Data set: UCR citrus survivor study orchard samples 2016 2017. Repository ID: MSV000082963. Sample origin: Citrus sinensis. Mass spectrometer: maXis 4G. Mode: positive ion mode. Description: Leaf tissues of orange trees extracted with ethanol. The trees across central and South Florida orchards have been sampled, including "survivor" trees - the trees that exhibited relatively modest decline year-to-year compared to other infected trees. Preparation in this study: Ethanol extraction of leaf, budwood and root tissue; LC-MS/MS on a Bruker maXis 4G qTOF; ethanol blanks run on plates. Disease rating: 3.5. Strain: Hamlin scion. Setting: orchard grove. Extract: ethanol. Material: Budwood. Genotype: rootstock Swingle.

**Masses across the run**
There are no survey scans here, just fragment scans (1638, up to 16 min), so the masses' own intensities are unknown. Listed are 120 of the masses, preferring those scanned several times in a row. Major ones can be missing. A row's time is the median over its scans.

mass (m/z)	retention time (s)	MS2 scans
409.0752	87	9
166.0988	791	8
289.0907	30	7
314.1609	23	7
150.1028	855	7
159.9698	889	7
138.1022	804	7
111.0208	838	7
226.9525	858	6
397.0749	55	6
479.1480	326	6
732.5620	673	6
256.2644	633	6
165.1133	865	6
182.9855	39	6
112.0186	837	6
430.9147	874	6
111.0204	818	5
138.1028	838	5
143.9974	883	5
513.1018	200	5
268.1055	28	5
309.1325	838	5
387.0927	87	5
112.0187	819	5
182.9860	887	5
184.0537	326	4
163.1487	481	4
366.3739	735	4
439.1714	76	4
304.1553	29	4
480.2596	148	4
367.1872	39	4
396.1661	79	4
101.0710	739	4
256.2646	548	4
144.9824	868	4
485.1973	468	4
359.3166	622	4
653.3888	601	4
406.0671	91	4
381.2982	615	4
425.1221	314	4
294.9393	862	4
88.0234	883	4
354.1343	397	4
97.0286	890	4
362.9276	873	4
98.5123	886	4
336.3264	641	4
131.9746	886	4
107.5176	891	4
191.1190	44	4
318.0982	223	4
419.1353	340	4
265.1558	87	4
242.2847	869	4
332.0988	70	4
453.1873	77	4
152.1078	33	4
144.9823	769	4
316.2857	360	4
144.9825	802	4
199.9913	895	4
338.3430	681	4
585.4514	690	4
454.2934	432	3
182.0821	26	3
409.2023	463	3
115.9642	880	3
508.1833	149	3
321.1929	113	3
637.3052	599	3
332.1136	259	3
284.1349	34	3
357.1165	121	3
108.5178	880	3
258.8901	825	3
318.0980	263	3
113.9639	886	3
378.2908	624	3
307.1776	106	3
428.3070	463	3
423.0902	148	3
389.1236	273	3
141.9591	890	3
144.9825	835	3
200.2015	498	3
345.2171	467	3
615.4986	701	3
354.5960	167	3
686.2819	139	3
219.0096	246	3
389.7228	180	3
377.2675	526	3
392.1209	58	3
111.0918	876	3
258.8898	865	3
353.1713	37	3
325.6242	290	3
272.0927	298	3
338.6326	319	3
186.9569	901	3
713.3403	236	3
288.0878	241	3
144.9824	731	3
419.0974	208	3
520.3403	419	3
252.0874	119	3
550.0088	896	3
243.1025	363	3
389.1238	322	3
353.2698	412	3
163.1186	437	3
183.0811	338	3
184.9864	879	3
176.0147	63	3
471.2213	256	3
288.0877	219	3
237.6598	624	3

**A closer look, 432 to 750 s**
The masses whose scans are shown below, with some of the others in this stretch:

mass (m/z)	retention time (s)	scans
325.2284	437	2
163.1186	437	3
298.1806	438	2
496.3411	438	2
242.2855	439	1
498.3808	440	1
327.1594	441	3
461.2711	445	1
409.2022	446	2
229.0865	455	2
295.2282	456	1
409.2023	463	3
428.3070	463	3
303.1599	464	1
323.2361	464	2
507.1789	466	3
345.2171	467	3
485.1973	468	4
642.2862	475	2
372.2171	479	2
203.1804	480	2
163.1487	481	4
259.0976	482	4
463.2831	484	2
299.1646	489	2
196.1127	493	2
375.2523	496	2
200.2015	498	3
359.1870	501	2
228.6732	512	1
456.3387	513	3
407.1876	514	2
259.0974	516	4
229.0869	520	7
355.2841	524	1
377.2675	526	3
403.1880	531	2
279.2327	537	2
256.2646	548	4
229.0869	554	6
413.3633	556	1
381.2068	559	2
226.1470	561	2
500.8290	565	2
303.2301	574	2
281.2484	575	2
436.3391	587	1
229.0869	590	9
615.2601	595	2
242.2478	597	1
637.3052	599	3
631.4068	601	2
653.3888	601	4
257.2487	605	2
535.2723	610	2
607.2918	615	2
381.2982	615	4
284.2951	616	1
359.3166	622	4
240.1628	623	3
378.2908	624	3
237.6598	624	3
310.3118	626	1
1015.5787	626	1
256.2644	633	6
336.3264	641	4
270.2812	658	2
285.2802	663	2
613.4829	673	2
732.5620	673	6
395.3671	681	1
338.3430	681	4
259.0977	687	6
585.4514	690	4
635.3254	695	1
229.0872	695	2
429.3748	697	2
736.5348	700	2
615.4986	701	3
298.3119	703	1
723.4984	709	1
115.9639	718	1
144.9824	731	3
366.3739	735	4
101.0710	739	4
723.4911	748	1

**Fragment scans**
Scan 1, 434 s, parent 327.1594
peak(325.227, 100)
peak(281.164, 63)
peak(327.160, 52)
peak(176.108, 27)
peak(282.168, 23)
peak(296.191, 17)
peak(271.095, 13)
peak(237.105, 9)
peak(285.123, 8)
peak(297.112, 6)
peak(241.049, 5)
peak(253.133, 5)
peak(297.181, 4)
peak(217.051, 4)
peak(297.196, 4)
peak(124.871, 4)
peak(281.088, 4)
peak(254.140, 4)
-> Ion formula C20H23O4+; adduct and structure open. A better scan would help confirm this. Much of the strong signal is not assigned to this ion.

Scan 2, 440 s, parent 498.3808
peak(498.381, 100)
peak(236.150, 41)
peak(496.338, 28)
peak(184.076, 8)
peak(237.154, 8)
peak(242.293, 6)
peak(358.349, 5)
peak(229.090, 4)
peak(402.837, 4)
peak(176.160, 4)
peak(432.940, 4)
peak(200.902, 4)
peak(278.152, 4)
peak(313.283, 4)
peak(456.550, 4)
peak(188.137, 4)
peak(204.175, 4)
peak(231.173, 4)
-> Best ion formula, uncertain: C28H52NO6+. A better scan would help confirm this.

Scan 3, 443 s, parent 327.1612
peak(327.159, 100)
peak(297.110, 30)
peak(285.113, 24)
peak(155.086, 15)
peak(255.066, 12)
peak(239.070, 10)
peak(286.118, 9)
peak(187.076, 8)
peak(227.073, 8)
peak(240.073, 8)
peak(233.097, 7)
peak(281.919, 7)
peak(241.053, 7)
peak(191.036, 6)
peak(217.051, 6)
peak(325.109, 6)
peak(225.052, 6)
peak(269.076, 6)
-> Best ion formula, uncertain: C20H23O4+. A better scan would help confirm this.

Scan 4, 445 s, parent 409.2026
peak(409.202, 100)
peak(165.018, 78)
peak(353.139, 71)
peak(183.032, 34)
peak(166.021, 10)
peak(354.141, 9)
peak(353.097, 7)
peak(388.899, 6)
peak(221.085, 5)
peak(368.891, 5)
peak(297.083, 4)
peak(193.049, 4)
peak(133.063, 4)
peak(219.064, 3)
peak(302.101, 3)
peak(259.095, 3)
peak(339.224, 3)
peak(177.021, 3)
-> Likely formula C25H28O5 ([M+H]+, ion C25H29O5+). A better scan would help confirm this. Confidence 0.76.
Annotated peaks:
  m/z 409.202 C25H29O5+ precursor
  m/z 353.139 C21H21O5+ loss of C4H8
  m/z 219.064 C12H11O4+ loss of C13H18O
  m/z 193.049 C10H9O4+
  m/z 165.018 C8H5O4+
Possible structures for C25H28O5 [M+H]+ (probability):
  Euchrestaflavanone A, CC(C)=CCc1cc(C2CC(=O)c3c(O)cc(O)c(CC=C(C)C)c3O2)ccc1O, p=0.06
  Sophoraflavanone a, CC(C)=CCCC(C)=CCc1c(O)cc(O)c2c1OC(c1ccc(O)cc1)CC2=O, p=0.03
  CC(C)=CCc1cc(C2COc3cc(O)c(CC=C(C)C)c(O)c3C2=O)ccc1O, p=0.03
  none of these, p=0.88

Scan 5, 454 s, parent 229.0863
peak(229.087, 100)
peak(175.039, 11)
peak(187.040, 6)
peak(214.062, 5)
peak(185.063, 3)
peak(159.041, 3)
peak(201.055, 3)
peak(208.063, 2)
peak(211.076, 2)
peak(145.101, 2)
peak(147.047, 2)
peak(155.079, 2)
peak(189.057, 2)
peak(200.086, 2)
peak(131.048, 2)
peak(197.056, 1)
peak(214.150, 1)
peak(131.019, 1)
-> Ion formula C14H13O3+; adduct and structure open. Confidence 0.99.
Annotated peaks:
  m/z 229.087 C14H13O3+ precursor
  m/z 211.076 C14H11O2+ loss of H2O
  m/z 201.055 C12H9O3+ loss of C2H4
  m/z 187.040 C11H7O3+ loss of C3H6
  m/z 175.039 C10H7O3+ loss of C4H6
  m/z 145.101 C11H13+ loss of C3O3

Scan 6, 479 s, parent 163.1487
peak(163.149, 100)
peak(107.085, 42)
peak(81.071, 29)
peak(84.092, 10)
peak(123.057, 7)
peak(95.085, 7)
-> Ion formula C12H19+; adduct and structure open. Confidence 1.00.
Annotated peaks:
  m/z 163.149 C12H19+ precursor
  m/z 107.085 C8H11+ loss of C4H8
  m/z 95.085 C7H11+ loss of C5H8
  m/z 81.071 C6H9+ loss of C6H10

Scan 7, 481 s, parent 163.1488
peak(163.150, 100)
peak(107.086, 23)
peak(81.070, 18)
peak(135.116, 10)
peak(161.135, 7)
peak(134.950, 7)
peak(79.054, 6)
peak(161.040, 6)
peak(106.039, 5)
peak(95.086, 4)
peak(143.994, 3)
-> Ion formula C12H19+; adduct and structure open. Confidence 1.00.
Annotated peaks:
  m/z 163.150 C12H19+ precursor
  m/z 135.116 C10H15+ loss of C2H4
  m/z 107.086 C8H11+ loss of C4H8
  m/z 95.086 C7H11+ loss of C5H8
  m/z 81.070 C6H9+ loss of C6H10
  m/z 79.054 C6H7+ loss of C6H12

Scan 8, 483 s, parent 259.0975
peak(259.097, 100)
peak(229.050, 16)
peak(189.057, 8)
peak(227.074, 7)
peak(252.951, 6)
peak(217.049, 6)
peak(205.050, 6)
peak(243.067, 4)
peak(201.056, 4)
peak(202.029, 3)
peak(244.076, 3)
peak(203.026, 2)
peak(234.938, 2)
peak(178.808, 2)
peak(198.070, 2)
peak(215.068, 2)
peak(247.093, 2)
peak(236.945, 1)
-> Ion formula C15H15O4+; adduct and structure open. Confidence 0.94.
Annotated peaks:
  m/z 259.097 C15H15O4+ precursor
  m/z 243.067 C14H11O4+ loss of CH4
  m/z 229.050 C13H9O4+ loss of C2H6
  m/z 217.049 C12H9O4+ loss of C3H6
  m/z 205.050 C11H9O4+ loss of C4H6
  m/z 201.056 C12H9O3+ loss of C3H6O

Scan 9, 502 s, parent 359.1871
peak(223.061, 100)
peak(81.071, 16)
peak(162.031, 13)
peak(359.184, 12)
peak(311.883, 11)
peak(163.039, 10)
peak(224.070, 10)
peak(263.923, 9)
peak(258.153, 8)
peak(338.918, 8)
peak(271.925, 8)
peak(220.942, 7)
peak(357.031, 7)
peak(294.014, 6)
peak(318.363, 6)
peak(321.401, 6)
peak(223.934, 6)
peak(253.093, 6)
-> Small ions: 81.071 C6H9+. Formula candidates: C21H27O5+, score 0.15.

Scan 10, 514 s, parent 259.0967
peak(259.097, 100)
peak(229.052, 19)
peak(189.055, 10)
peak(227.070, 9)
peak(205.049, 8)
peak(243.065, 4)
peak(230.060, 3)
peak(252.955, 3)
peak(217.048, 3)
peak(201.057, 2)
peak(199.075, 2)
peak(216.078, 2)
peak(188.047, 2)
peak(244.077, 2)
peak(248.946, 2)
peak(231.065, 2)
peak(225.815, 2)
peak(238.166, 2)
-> Ion formula C15H15O4+; adduct and structure open. Confidence 1.00.
Annotated peaks:
  m/z 259.097 C15H15O4+ precursor
  m/z 243.065 C14H11O4+ loss of CH4
  m/z 229.052 C13H9O4+ loss of C2H6
  m/z 227.070 C14H11O3+ loss of CH4O
  m/z 217.048 C12H9O4+ loss of C3H6
  m/z 205.049 C11H9O4+ loss of C4H6
  m/z 199.075 C13H11O2+ loss of C2H4O2
  m/z 189.055 C11H9O3+ loss of C4H6O

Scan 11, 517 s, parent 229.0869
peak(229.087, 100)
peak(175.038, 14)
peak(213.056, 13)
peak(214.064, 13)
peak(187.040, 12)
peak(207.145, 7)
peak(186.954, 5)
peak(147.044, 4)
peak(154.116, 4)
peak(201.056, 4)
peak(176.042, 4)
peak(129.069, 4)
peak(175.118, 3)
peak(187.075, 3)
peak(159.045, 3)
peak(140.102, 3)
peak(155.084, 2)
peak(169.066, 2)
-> Likely formula C14H12O3 ([M+H]+, ion C14H13O3+). Confidence 0.91.
Annotated peaks:
  m/z 229.087 C14H13O3+ precursor
  m/z 213.056 C13H9O3+ loss of CH4
  m/z 201.056 C12H9O3+ loss of C2H4
  m/z 187.075 C12H11O2+ loss of C2H2O
  m/z 187.040 C11H7O3+ loss of C3H6
  m/z 175.038 C10H7O3+ loss of C4H6
  m/z 169.066 C12H9O+ loss of C2H4O2
  m/z 159.045 C10H7O2+ loss of C4H6O
  m/z 147.044 C9H7O2+ loss of C5H6O
  m/z 129.069 C10H9+ loss of C4H4O3
Possible structures for C14H12O3 [M+H]+ (probability):
  Seselin, CC1(C)C=Cc2c(ccc3ccc(=O)oc23)O1, p=0.18
  Xanthyletin, CC1(C)C=Cc2cc3ccc(=O)oc3cc2O1, p=0.11
  none of these, p=0.71

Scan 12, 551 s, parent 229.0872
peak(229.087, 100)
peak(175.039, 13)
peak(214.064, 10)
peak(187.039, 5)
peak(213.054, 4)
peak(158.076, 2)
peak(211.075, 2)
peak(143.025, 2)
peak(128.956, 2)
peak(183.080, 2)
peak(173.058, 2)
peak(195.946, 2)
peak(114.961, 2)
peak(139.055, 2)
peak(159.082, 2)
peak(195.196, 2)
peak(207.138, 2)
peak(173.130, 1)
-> Ion formula C14H13O3+; adduct and structure open. Confidence 0.95.
Annotated peaks:
  m/z 229.087 C14H13O3+ precursor
  m/z 213.054 C13H9O3+ loss of CH4
  m/z 211.075 C14H11O2+ loss of H2O
  m/z 187.039 C11H7O3+ loss of C3H6
  m/z 183.080 C13H11O+ loss of CH2O2
  m/z 175.039 C10H7O3+ loss of C4H6
  m/z 159.082 C11H11O+ loss of C3H2O2
  m/z 139.055 C11H7+ loss of C3H6O3
Possible structures (probability):
  Seselin, CC1(C)C=Cc2c(ccc3ccc(=O)oc23)O1 as [M+H]+, p=0.24
  Marmesin, CC(C)(O)C1Cc2cc3ccc(=O)oc3cc2O1 as [M+H-H2O]+, p=0.05
  2,2-dimethylpyrano[2,3-b]chromen-5-one, CC1(C)C=Cc2c(oc3ccccc3c2=O)O1 as [M+H]+, p=0.03
  none of these, p=0.68

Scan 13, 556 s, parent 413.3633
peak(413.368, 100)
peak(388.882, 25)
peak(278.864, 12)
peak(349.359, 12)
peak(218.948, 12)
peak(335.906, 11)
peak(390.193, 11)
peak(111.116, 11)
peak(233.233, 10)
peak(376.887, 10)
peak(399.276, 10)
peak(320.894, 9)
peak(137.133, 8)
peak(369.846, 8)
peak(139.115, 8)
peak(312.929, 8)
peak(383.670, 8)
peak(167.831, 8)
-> Small ions: 137.133 C10H17+, 111.116 C8H15+.

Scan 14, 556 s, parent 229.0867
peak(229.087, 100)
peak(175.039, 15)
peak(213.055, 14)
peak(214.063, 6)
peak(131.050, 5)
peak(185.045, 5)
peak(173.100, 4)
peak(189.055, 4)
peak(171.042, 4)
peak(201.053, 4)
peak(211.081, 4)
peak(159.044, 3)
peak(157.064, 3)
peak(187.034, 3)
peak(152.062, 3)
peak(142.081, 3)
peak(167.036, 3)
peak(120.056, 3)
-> Ion formula C14H13O3+; adduct and structure open. Confidence 0.98.
Annotated peaks:
  m/z 229.087 C14H13O3+ precursor
  m/z 213.055 C13H9O3+ loss of CH4
  m/z 201.053 C12H9O3+ loss of C2H4
  m/z 189.055 C11H9O3+ loss of C3H4
  m/z 175.039 C10H7O3+ loss of C4H6
  m/z 159.044 C10H7O2+ loss of C4H6O
  m/z 131.050 C9H7O+ loss of C5H6O2
Possible structures for C14H12O3 [M+H]+ (probability):
  Seselin, CC1(C)C=Cc2c(ccc3ccc(=O)oc23)O1, p=0.24
  2-prop-1-en-2-yl-2,3-dihydrofuro[2,3-g]chromen-6-one, C=C(C)C1Cc2cc3oc(=O)ccc3cc2O1, p=0.12
  angenomalin, C=C(C)C1Cc2c(ccc3ccc(=O)oc23)O1, p=0.03
  none of these, p=0.61

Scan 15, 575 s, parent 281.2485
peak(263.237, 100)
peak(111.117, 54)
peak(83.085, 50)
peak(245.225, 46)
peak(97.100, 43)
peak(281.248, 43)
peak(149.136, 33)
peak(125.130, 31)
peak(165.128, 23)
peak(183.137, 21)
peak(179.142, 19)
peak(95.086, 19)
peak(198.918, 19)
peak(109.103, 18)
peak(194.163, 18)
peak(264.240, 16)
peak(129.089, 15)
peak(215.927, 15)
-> Ion formula C18H33O2+; adduct and structure open. Confidence 0.99.
Annotated peaks:
  m/z 281.248 C18H33O2+ precursor
  m/z 263.237 C18H31O+ loss of H2O
  m/z 245.225 C18H29+ loss of 2 H2O
  m/z 183.137 C11H19O2+ loss of C7H14
  m/z 179.142 C12H19O+ loss of C6H14O
  m/z 165.128 C11H17O+ loss of C7H16O
  m/z 111.117 C8H15+ loss of C10H18O2
  m/z 95.086 C7H11+ loss of C11H22O2
  m/z 83.085 C6H11+ loss of C12H22O2

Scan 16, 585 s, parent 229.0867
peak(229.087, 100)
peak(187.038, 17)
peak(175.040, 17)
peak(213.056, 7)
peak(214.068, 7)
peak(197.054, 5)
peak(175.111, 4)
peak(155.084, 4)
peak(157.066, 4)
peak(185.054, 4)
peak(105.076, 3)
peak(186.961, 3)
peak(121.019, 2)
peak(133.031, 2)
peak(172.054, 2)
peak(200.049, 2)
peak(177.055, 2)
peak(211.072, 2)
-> Ion formula C14H13O3+; adduct and structure open. Confidence 0.97.
Annotated peaks:
  m/z 229.087 C14H13O3+ precursor
  m/z 213.056 C13H9O3+ loss of CH4
  m/z 187.038 C11H7O3+ loss of C3H6
  m/z 177.055 C10H9O3+ loss of C4H4
  m/z 175.040 C10H7O3+ loss of C4H6
  m/z 157.066 C11H9O+ loss of C3H4O2
  m/z 155.084 C12H11+ loss of C2H2O3
Possible structures for C14H12O3 [M+H]+ (probability):
  Seselin, CC1(C)C=Cc2c(ccc3ccc(=O)oc23)O1, p=0.10
  2,2-dimethylpyrano[2,3-b]chromen-5-one, CC1(C)C=Cc2c(oc3ccccc3c2=O)O1, p=0.04
  none of these, p=0.86

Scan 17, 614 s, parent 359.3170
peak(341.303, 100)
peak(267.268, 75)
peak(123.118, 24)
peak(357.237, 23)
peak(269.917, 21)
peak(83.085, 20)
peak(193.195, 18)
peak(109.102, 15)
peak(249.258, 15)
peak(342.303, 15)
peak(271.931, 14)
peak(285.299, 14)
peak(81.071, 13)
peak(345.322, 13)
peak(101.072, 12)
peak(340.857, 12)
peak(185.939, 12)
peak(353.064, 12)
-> Ion formula C21H43O4+; adduct and structure open. Confidence 0.98.
Annotated peaks:
  m/z 341.303 C21H41O3+ loss of H2O
  m/z 267.268 C18H35O+ loss of C3H8O3
  m/z 249.258 C18H33+
  m/z 193.195 C14H25+
  m/z 123.118 C9H15+
  m/z 109.102 C8H13+
  m/z 83.085 C6H11+
  m/z 81.071 C6H9+

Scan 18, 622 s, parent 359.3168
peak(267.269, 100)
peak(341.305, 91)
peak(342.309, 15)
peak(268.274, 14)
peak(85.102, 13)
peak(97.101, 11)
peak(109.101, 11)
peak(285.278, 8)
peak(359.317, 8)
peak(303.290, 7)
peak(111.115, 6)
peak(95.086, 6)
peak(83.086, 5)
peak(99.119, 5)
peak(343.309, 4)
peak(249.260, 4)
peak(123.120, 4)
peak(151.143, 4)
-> Ion formula C21H43O4+; adduct and structure open. Confidence 1.00.
Annotated peaks:
  m/z 359.317 C21H43O4+ precursor
  m/z 341.305 C21H41O3+ loss of H2O
  m/z 303.290 C18H39O3+ loss of C3H4O
  m/z 285.278 C18H37O2+ loss of C3H6O2
  m/z 267.269 C18H35O+ loss of C3H8O3
  m/z 249.260 C18H33+
  m/z 109.101 C8H13+
  m/z 97.101 C7H13+
  m/z 95.086 C7H11+
  m/z 85.102 C6H13+
  m/z 83.086 C6H11+

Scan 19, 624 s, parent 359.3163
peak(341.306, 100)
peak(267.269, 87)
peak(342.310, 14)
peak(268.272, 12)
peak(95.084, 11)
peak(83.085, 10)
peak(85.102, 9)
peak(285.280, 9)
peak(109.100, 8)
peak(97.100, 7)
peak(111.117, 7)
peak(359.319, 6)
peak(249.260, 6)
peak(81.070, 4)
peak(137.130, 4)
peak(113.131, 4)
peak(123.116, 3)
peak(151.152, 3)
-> Ion formula C21H43O4+; adduct and structure open. Confidence 1.00.
Annotated peaks:
  m/z 359.319 C21H43O4+ precursor
  m/z 341.306 C21H41O3+ loss of H2O
  m/z 285.280 C18H37O2+ loss of C3H6O2
  m/z 267.269 C18H35O+ loss of C3H8O3
  m/z 249.260 C18H33+
  m/z 111.117 C8H15+
  m/z 109.100 C8H13+
  m/z 97.100 C7H13+
  m/z 95.084 C7H11+
  m/z 85.102 C6H13+
  m/z 83.085 C6H11+
  m/z 81.070 C6H9+

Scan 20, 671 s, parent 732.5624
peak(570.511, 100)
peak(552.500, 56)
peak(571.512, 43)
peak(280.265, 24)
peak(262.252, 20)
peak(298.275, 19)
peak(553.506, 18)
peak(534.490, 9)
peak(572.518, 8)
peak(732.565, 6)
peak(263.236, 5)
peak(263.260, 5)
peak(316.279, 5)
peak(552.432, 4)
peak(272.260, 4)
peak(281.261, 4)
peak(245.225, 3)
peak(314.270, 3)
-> Likely formula C40H77NO10 ([M+H]+, ion C40H78NO10+). Confidence 0.97.
Annotated peaks:
  m/z 732.565 C40H78NO10+ precursor
  m/z 570.511 C34H68NO5+ loss of C6H10O5
  m/z 552.500 C34H66NO4+ loss of C6H12O6
  m/z 534.490 C34H64NO3+ loss of C6H14O7
  m/z 298.275 C18H36NO2+
  m/z 280.265 C18H34NO+
  m/z 272.260 C16H34NO2+
  m/z 263.236 C18H31O+
  m/z 262.252 C18H32N+

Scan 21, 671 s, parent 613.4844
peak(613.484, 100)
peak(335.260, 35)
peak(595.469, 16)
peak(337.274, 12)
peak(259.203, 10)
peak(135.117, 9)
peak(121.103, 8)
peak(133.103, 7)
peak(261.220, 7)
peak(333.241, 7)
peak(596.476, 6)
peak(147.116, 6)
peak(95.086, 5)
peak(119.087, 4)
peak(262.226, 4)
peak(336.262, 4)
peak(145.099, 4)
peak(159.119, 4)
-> Likely formula C39H64O5 ([M+H]+, ion C39H65O5+). Confidence 0.92.
Annotated peaks:
  m/z 613.484 C39H65O5+ precursor
  m/z 595.469 C39H63O4+ loss of H2O
  m/z 337.274 C21H37O3+
  m/z 335.260 C21H35O3+
  m/z 333.241 C21H33O3+
  m/z 261.220 C18H29O+
  m/z 147.116 C11H15+
  m/z 135.117 C10H15+
  m/z 133.103 C10H13+
  m/z 121.103 C9H13+
  m/z 119.087 C9H11+
  m/z 95.086 C7H11+

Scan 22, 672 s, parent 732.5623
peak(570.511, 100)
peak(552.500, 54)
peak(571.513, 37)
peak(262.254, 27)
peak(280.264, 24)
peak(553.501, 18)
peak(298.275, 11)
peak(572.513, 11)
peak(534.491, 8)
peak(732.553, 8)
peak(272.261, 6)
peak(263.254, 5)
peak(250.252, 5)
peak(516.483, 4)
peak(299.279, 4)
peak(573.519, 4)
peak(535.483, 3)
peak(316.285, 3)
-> Likely formula C40H77NO10 ([M+H]+, ion C40H78NO10+). Confidence 0.95.
Annotated peaks:
  m/z 570.511 C34H68NO5+ loss of C6H10O5
  m/z 552.500 C34H66NO4+ loss of C6H12O6
  m/z 534.491 C34H64NO3+ loss of C6H14O7
  m/z 298.275 C18H36NO2+
  m/z 280.264 C18H34NO+
  m/z 272.261 C16H34NO2+
  m/z 262.254 C18H32N+
  m/z 250.252 C17H32N+

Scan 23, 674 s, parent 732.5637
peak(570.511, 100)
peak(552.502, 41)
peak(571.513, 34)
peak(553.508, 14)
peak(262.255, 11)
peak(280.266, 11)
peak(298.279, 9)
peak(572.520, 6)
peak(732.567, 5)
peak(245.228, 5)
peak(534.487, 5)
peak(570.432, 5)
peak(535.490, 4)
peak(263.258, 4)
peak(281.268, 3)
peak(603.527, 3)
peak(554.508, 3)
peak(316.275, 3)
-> Likely formula C40H77NO10 ([M+H]+, ion C40H78NO10+). Confidence 0.98. Class: Sphingolipids.
Annotated peaks:
  m/z 732.567 C40H78NO10+ precursor
  m/z 570.511 C34H68NO5+ loss of C6H10O5
  m/z 552.502 C34H66NO4+ loss of C6H12O6
  m/z 535.490 C38H63O+
  m/z 534.487 C34H64NO3+ loss of C6H14O7
  m/z 280.266 C18H34NO+
  m/z 262.255 C18H32N+
  m/z 245.228 C18H29+

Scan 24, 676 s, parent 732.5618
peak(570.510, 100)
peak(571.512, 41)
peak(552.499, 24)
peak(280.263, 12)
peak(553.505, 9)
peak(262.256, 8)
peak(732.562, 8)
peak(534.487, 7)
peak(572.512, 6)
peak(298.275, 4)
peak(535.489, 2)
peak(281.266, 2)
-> Likely formula C40H77NO10 ([M+H]+, ion C40H78NO10+). Confidence 0.99. Class: Sphingolipids.
Annotated peaks:
  m/z 732.562 C40H78NO10+ precursor
  m/z 570.510 C34H68NO5+ loss of C6H10O5
  m/z 552.499 C34H66NO4+ loss of C6H12O6
  m/z 534.487 C34H64NO3+ loss of C6H14O7
  m/z 298.275 C18H36NO2+
  m/z 280.263 C18H34NO+
  m/z 262.256 C18H32N+

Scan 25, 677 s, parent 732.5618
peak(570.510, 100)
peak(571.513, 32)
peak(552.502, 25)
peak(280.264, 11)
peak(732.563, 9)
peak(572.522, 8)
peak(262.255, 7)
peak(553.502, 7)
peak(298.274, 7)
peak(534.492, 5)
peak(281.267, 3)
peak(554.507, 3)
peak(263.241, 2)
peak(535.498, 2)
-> Likely formula C40H77NO10 ([M+H]+, ion C40H78NO10+). Confidence 0.96.
Annotated peaks:
  m/z 732.563 C40H78NO10+ precursor
  m/z 572.522 C34H70NO5+ loss of C6H8O5
  m/z 570.510 C34H68NO5+ loss of C6H10O5
  m/z 553.502 C38H65O2+
  m/z 552.502 C34H66NO4+ loss of C6H12O6
  m/z 534.492 C34H64NO3+ loss of C6H14O7
  m/z 298.274 C18H36NO2+
  m/z 280.264 C18H34NO+
  m/z 262.255 C18H32N+

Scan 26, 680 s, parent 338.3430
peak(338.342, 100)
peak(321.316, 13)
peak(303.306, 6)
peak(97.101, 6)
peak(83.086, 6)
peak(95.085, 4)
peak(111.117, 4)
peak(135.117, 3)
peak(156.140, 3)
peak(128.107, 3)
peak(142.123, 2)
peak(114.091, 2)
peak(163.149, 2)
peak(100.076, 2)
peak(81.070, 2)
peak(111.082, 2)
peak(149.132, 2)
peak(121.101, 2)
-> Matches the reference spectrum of FA 22:1 amide: C22H43NO, ion [M+H]+. The chain is known only by its carbons and double bonds.
Annotated peaks:
  m/z 338.342 C22H44NO+ precursor
  m/z 321.316 C22H41O+ loss of NH3
  m/z 303.306 C22H39+ loss of H2O + NH3
  m/z 163.149 C12H19+
  m/z 149.132 C11H17+
  m/z 142.123 C8H16NO+ loss of C14H28
  m/z 135.117 C10H15+
  m/z 128.107 C7H14NO+
  m/z 121.101 C9H13+
  m/z 114.091 C6H12NO+
  m/z 111.117 C8H15+
  m/z 111.082 C7H11O+
  m/z 100.076 C5H10NO+
  m/z 97.101 C7H13+
  m/z 95.085 C7H11+
  m/z 83.086 C6H11+
  m/z 81.070 C6H9+

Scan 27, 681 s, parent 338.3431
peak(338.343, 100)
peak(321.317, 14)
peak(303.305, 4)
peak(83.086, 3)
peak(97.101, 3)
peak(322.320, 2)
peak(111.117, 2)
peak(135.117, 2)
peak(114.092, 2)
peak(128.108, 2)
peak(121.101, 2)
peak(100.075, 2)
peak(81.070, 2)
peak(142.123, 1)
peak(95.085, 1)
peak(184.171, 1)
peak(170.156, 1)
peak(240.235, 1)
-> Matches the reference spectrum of FA 22:1 amide: C22H43NO, ion [M+H]+. The chain is known only by its carbons and double bonds.
Annotated peaks:
  m/z 338.343 C22H44NO+ precursor
  m/z 321.317 C22H41O+ loss of NH3
  m/z 303.305 C22H39+ loss of H2O + NH3
  m/z 184.171 C11H22NO+ loss of C11H22
  m/z 142.123 C8H16NO+ loss of C14H28
  m/z 135.117 C10H15+
  m/z 128.108 C7H14NO+
  m/z 121.101 C9H13+
  m/z 114.092 C6H12NO+
  m/z 111.117 C8H15+
  m/z 100.075 C5H10NO+
  m/z 97.101 C7H13+
  m/z 95.085 C7H11+
  m/z 83.086 C6H11+
  m/z 81.070 C6H9+

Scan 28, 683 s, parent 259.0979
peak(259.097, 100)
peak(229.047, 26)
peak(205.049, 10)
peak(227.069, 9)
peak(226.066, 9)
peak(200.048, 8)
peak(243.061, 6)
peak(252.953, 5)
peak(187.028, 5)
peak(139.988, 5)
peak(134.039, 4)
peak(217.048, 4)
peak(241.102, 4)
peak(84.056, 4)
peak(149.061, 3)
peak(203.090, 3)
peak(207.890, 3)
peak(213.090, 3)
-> Best ion formula, uncertain: C15H15O4+.

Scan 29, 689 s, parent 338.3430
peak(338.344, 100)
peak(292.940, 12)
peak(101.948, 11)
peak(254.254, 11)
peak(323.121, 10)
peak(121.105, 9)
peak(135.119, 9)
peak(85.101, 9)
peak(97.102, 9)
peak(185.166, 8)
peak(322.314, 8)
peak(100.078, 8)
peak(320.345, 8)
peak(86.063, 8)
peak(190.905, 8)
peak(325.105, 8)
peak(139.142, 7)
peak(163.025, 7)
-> Best ion formula, uncertain: C22H44NO+. A better scan would help confirm this.

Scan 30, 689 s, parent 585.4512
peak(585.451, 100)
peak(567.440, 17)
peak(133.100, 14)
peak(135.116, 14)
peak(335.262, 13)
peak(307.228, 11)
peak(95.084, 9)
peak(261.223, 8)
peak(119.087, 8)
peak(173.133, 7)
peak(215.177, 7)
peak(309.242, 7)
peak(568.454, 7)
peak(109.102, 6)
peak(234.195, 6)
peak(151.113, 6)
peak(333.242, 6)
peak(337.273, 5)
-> Ion formula C37H61O5+; adduct and structure open. Confidence 0.91.
Annotated peaks:
  m/z 585.451 C37H61O5+ precursor
  m/z 567.440 C37H59O4+ loss of H2O
  m/z 337.273 C21H37O3+
  m/z 335.262 C21H35O3+
  m/z 333.242 C21H33O3+
  m/z 309.242 C19H33O3+
  m/z 307.228 C19H31O3+
  m/z 261.223 C18H29O+
  m/z 173.133 C13H17+
  m/z 151.113 C10H15O+
  m/z 135.116 C10H15+
  m/z 133.100 C10H13+
  m/z 119.087 C9H11+
  m/z 109.102 C8H13+
  m/z 95.084 C7H11+

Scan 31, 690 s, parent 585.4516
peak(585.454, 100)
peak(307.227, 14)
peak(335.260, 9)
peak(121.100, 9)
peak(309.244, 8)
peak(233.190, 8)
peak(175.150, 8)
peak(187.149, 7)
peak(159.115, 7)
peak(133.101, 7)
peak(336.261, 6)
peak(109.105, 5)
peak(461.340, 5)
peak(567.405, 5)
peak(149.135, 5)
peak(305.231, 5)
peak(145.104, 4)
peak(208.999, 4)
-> Best ion formula, uncertain: C37H61O5+. Confidence 0.75.
Annotated peaks:
  m/z 585.454 C37H61O5+ precursor
  m/z 335.260 C21H35O3+
  m/z 309.244 C19H33O3+
  m/z 307.227 C19H31O3+
  m/z 305.231 C16H33O5+
  m/z 233.190 C16H25O+
  m/z 187.149 C14H19+
  m/z 175.150 C13H19+
  m/z 133.101 C10H13+
  m/z 121.100 C9H13+

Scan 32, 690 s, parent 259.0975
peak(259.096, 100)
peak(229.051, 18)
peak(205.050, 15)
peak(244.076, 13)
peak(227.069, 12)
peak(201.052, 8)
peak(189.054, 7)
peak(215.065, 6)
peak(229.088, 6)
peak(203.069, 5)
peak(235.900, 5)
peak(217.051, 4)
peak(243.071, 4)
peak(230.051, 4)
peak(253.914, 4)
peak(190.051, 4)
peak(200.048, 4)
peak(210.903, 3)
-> Ion formula C15H15O4+; adduct and structure open.

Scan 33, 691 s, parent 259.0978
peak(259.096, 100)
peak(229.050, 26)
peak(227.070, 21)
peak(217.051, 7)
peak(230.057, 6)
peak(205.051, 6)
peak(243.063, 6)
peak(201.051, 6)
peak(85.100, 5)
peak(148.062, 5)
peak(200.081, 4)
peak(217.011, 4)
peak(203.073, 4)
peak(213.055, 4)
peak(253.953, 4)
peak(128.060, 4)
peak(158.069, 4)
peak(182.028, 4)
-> Likely formula C15H14O4 ([M+H]+, ion C15H15O4+). Confidence 0.72.
Annotated peaks:
  m/z 259.096 C15H15O4+ precursor
  m/z 229.050 C13H9O4+ loss of C2H6
  m/z 227.070 C14H11O3+ loss of CH4O
  m/z 217.051 C12H9O4+ loss of C3H6
  m/z 213.055 C13H9O3+ loss of C2H6O
  m/z 205.051 C11H9O4+ loss of C4H6
Possible structures for C15H14O4 [M+H]+ (probability):
  4-methoxy-8,8-dimethylpyrano[2,3-f]chromen-2-one, COc1cc(=O)oc2c3c(ccc12)OC(C)(C)C=C3, p=0.04
  Xanthoxyletin, COc1c2c(cc3oc(=O)ccc13)OC(C)(C)C=C2, p=0.04
  5-Methoxyseselin, COc1cc2c(c3oc(=O)ccc13)C=CC(C)(C)O2, p=0.03
  none of these, p=0.89

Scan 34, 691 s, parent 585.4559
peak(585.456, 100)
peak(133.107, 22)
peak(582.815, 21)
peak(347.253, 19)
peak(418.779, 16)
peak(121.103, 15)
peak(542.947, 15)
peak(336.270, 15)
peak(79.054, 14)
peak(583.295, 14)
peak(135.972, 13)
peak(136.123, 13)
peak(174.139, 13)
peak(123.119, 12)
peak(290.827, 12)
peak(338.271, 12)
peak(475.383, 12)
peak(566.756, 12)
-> Best ion formula, uncertain: C37H61O5+. A better scan would help confirm this. Much of the strong signal is not assigned to this ion.

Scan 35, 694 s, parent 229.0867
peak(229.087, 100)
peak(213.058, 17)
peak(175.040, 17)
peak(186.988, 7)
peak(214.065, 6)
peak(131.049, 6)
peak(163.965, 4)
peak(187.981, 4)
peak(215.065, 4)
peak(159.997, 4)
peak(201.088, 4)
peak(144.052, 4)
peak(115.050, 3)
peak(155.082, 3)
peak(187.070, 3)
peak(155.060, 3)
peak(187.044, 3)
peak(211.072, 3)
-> Ion formula C14H13O3+; adduct and structure open.

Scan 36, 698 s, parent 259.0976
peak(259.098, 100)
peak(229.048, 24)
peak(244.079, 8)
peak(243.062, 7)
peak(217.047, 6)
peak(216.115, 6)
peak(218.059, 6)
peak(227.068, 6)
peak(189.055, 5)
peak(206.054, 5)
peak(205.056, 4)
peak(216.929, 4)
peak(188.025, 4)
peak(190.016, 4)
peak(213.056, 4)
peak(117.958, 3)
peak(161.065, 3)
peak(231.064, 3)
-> Best ion formula, uncertain: C15H15O4+.

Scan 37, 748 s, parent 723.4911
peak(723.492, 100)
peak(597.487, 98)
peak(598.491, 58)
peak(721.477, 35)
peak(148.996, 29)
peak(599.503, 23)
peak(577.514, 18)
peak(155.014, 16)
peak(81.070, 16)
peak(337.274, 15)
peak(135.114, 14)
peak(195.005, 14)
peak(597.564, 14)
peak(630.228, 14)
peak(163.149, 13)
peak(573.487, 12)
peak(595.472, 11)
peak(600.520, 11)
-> Best ion formula, uncertain: C41H72O8P+. A better scan would help confirm this.

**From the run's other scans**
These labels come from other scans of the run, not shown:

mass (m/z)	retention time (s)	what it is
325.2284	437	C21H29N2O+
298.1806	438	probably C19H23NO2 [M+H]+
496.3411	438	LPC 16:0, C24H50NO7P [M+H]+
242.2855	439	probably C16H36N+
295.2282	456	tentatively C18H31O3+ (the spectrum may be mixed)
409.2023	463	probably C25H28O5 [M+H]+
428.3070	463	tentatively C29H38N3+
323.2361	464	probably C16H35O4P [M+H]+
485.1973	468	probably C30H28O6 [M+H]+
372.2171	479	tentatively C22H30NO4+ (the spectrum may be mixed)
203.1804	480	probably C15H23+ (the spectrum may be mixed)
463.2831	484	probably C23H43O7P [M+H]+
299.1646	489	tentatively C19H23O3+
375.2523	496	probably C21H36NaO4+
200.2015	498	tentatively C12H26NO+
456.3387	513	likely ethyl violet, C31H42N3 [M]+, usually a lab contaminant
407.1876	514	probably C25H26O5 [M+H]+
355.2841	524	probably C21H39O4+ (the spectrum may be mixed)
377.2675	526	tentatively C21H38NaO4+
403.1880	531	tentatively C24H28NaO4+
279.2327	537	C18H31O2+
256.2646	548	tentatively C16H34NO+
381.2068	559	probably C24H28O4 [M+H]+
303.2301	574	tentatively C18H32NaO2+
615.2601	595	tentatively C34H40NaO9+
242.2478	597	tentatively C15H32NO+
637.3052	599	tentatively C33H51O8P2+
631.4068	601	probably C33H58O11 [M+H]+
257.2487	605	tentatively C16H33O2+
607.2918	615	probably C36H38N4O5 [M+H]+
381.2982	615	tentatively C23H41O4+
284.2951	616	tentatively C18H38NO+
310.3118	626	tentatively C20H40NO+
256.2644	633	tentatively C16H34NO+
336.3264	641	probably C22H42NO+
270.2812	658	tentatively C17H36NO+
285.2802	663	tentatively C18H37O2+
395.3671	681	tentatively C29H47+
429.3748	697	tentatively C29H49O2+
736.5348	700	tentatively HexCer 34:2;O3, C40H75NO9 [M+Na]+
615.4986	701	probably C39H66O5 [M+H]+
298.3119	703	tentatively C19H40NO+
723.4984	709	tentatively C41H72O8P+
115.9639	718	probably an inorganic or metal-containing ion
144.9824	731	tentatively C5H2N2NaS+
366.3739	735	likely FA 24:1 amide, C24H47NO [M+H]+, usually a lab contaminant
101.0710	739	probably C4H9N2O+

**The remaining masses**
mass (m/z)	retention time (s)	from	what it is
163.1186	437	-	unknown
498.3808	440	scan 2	tentatively C28H52NO6+
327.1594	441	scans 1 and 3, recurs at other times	probably C20H23O4+ (the spectrum may be mixed) (perhaps background, or a peak's tail)
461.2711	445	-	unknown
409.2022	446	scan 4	probably C25H28O5 [M+H]+
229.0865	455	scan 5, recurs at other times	C14H13O3+ (perhaps background, or a peak's tail)
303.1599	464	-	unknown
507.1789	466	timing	probably [M+Na]+ of the molecule that gives 485.1973 (C30H28O6)
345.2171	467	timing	probably [M+Na]+ of the molecule that gives 323.2361 (C16H35O4P)
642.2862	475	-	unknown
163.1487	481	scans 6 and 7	C12H19+
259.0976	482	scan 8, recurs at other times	C15H15O4+ (perhaps background, or a peak's tail)
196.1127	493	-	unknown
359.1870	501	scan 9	unknown
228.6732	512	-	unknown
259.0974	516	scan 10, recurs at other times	C15H15O4+ (perhaps background, or a peak's tail)
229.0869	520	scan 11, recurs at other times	probably C14H12O3 [M+H]+ (perhaps background, or a peak's tail)
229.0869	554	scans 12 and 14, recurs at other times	C14H13O3+ (perhaps background, or a peak's tail)
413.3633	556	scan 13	unknown
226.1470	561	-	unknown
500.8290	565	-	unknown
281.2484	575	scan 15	C18H33O2+
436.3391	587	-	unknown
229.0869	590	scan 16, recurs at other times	C14H13O3+ (perhaps background, or a peak's tail)
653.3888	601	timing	probably [M+Na]+ of the molecule that gives 631.4068 (C33H58O11)
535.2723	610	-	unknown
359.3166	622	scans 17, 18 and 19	C21H43O4+
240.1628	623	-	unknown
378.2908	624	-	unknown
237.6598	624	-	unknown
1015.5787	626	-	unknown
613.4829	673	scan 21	probably C39H64O5 [M+H]+
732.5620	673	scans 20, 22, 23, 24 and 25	probably C40H77NO10 [M+H]+
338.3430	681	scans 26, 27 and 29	putatively FA 22:1 amide, C22H43NO [M+H]+, usually a lab contaminant
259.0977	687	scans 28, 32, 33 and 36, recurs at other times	probably C15H14O4 [M+H]+ (perhaps background, or a peak's tail)
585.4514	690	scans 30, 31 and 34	C37H61O5+
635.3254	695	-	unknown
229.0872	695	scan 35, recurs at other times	probably C14H13O3+ (perhaps background, or a peak's tail)
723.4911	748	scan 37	tentatively C41H72O8P+

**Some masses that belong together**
- At 464 s, 2 masses probably come from one molecule, C16H35O4P: 323.2361 [M+H]+ and 345.2171 [M+Na]+.
- At 468 s, 2 masses probably come from one molecule, C30H28O6: 485.1973 [M+H]+ and 507.1789 [M+Na]+.
- At 601 s, 2 masses probably come from one molecule, C33H58O11: 631.4068 [M+H]+ and 653.3888 [M+Na]+.